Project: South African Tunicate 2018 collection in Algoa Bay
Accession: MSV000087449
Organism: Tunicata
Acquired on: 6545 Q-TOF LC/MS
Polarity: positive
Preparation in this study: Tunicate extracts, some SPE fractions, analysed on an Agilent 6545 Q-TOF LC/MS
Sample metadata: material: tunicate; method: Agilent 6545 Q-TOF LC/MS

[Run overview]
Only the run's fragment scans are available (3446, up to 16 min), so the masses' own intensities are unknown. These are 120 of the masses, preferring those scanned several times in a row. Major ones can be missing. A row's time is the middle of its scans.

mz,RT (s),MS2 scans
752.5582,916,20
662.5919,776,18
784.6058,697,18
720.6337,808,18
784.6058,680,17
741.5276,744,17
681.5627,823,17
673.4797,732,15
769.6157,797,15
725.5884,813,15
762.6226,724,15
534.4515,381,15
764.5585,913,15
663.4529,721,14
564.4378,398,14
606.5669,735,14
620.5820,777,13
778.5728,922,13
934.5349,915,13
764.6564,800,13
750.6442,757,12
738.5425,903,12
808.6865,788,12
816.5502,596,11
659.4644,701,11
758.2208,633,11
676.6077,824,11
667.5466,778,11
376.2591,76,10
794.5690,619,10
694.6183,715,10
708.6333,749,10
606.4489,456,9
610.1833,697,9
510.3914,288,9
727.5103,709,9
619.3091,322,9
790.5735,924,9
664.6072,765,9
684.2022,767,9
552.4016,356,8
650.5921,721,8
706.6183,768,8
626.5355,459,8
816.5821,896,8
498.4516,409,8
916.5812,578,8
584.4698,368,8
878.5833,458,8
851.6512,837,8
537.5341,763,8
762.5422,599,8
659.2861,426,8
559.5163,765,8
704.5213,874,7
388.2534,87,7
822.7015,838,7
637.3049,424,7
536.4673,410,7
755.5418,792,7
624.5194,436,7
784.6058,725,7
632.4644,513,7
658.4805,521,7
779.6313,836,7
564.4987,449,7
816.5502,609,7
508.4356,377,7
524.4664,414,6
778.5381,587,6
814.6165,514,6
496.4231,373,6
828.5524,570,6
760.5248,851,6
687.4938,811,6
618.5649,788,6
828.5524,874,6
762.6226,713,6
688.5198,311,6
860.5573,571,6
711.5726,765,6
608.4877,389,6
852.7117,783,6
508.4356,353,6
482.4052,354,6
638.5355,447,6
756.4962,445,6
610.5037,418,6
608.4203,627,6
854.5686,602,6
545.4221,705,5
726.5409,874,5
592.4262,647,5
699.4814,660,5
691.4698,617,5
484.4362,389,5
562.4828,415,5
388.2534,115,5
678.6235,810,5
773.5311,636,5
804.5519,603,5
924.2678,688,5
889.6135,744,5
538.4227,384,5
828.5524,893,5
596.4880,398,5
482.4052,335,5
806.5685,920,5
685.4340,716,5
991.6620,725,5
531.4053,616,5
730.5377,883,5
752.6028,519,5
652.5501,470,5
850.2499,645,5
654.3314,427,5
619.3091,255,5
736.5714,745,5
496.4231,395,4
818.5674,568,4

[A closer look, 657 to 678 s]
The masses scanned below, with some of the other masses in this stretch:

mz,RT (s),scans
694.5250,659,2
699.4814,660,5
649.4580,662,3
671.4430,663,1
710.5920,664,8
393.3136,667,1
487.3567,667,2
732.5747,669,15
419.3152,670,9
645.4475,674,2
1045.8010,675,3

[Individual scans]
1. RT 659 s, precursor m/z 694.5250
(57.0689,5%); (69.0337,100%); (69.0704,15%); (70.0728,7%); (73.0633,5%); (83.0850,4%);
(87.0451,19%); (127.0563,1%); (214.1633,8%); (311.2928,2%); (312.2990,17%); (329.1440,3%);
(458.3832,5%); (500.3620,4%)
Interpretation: Best ion formula, uncertain: C40H72NO8+. (p = 0.70)

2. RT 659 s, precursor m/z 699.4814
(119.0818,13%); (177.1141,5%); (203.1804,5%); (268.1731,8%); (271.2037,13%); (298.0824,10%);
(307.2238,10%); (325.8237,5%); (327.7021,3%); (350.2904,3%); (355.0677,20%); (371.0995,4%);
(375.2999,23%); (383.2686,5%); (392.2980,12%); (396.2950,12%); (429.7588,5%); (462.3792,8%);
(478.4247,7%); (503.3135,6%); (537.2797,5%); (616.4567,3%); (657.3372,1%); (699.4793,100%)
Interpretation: Best ion formula, uncertain: C40H68NaO8+. This ion alone may not settle the call.

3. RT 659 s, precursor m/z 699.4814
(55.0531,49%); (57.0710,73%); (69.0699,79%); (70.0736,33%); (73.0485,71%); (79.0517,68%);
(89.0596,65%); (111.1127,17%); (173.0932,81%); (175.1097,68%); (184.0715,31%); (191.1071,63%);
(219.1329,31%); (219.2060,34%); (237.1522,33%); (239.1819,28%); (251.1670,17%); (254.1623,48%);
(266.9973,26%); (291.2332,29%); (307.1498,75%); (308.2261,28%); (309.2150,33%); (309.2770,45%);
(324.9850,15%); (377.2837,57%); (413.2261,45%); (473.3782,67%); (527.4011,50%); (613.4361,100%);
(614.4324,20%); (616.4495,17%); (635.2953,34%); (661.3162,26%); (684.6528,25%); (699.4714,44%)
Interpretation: By mass alone: 89.0596 C4H9O2+, 69.0699 C5H9+. Possible markers: 89.0596 (polyethylene glycol unit).

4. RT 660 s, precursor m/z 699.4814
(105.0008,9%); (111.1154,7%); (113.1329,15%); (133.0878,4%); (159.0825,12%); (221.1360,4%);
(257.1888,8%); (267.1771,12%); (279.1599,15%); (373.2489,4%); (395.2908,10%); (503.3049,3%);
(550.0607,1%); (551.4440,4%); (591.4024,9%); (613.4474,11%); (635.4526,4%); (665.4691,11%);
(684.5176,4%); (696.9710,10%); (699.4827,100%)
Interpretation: Best ion formula, uncertain: C40H68NaO8+. This ion alone may not settle the call.

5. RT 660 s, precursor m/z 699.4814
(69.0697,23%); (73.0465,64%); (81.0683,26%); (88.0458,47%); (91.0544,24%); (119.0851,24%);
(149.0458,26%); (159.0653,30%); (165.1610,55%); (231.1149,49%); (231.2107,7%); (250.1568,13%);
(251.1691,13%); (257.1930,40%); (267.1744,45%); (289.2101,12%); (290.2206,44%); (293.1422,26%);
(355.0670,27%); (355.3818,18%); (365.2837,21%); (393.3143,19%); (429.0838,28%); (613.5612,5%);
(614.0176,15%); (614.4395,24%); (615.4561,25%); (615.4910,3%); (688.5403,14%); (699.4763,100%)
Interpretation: Best ion formula, uncertain: C40H68NaO8+. (p = 0.54)

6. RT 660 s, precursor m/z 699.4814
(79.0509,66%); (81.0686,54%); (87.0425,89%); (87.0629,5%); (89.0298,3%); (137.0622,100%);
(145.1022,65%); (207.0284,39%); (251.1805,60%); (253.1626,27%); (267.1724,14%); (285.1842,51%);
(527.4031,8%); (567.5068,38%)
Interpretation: Best ion formula, uncertain: C40H68NaO8+. This ion alone may not settle the call.

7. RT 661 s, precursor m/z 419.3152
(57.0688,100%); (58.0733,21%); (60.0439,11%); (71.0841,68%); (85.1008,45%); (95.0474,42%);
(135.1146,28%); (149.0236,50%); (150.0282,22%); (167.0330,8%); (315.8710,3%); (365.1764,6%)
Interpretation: The ion is C26H43O4+. This scan alone may not settle the call.

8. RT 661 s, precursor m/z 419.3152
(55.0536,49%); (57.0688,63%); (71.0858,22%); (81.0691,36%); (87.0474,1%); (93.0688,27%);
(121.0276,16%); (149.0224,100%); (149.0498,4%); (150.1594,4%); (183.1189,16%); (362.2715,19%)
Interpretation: Ion C26H43O4+, likely [M+H]+ of C26H42O4; structure open. (p = 0.85). Class: Benzene and substituted derivatives.
Candidates for C26H42O4 [M+H]+, with the chance of each:
- Octyl decyl phthalate, CCCCCCCCCCOC(=O)c1ccccc1C(=O)OCCCCCCCC, p=14%
- Diisononyl phthalate, CC(C)CCCCCCOC(=O)c1ccccc1C(=O)OCCCCCCC(C)C, p=9%
- Dinonyl phthalate, CCCCCCCCCOC(=O)c1ccccc1C(=O)OCCCCCCCCC, p=7%
- 1-O-heptyl 2-O-undecyl benzene-1,2-dicarboxylate, CCCCCCCCCCCOC(=O)c1ccccc1C(=O)OCCCCCCC, p=5%
- bis(4,6-dimethylheptyl) benzene-1,2-dicarboxylate, CC(C)CC(C)CCCOC(=O)c1ccccc1C(=O)OCCCC(C)CC(C)C, p=3%
- none of these, p=62%

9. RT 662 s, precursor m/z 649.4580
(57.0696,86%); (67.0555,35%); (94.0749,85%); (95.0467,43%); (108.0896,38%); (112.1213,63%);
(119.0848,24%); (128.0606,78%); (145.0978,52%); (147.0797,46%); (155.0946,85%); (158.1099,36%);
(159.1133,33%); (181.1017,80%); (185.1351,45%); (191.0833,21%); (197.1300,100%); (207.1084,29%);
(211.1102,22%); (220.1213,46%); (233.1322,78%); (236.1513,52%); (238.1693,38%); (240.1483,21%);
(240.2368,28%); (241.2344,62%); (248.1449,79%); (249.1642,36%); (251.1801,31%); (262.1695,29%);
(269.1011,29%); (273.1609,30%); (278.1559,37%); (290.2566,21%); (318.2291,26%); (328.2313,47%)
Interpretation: By mass alone: 119.0848 C9H11+, 57.0696 C4H9+.

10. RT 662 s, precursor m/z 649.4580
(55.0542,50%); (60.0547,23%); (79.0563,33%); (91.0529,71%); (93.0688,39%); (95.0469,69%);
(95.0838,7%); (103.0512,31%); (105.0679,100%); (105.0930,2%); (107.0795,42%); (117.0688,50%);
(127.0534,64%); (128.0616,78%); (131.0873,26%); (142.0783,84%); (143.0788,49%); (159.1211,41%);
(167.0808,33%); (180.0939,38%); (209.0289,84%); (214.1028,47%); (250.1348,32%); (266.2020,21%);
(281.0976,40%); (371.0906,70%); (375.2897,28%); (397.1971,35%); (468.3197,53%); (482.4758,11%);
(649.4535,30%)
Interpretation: By mass alone: 127.0534 C10H7+, 55.0542 C4H7+.

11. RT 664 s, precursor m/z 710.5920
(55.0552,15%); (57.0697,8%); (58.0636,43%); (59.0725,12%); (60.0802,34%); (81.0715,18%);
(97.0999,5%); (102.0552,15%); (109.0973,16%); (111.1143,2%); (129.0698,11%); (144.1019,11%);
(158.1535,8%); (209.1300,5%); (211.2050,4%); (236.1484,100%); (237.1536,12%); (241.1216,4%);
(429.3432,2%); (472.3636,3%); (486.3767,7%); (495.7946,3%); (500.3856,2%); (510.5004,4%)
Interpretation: Level 3: DGTS 32:1 | C42H79NO7 | [M+H]+.

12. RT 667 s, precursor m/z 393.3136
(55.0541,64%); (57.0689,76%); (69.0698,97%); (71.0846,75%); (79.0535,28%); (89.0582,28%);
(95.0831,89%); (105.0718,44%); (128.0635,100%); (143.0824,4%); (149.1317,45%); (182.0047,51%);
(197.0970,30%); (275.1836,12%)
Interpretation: By mass alone: 149.1317 C11H17+, 79.0535 C6H7+, 71.0846 C5H11+, 69.0698 C5H9+, 55.0541 C4H7+.

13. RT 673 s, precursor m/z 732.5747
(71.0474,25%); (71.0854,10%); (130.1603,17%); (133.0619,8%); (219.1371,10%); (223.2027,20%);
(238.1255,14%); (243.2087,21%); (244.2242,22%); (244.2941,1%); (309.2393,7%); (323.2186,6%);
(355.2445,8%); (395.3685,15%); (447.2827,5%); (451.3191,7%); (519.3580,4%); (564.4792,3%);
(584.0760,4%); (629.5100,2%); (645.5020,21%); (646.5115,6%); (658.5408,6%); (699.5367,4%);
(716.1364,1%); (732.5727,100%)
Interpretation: Best ion formula, uncertain: C42H79NNaO7+. This ion alone may not settle the call.

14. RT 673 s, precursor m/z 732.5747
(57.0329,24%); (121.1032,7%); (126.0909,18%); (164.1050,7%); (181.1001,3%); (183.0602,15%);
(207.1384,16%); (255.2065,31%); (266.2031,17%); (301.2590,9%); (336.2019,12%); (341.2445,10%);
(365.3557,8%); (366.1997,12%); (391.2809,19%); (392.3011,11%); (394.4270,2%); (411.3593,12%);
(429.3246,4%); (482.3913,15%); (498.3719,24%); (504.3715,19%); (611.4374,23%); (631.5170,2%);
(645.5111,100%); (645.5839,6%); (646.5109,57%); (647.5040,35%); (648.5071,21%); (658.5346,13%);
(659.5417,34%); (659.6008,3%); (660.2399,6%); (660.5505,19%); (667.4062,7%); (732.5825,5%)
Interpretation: Best ion formula, uncertain: C42H79NNaO7+. This ion alone may not settle the call. (p = 0.78)

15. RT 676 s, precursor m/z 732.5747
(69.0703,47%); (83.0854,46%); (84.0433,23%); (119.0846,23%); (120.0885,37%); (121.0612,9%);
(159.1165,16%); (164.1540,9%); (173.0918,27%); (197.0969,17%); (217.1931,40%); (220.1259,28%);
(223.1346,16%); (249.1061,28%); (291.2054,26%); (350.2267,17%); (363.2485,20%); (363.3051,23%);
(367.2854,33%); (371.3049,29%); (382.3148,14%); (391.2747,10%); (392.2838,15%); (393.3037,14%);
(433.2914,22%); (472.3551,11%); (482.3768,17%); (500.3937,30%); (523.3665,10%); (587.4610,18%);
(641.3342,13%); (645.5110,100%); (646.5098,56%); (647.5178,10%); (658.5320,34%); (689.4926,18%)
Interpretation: Best ion formula, uncertain: C42H79NNaO7+. This ion alone may not settle the call. (p = 0.73)

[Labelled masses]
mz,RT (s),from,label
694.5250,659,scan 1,tentatively C40H72NO8+
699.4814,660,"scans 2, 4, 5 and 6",tentatively C40H68NaO8+
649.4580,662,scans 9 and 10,unknown
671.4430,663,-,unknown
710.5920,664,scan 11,"DGTS 32:1, C42H79NO7 [M+H]+"
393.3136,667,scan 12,unknown
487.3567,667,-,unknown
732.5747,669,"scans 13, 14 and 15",tentatively C42H79NNaO7+
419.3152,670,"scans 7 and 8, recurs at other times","probably C26H42O4 [M+H]+ (perhaps background, or a peak's tail)"
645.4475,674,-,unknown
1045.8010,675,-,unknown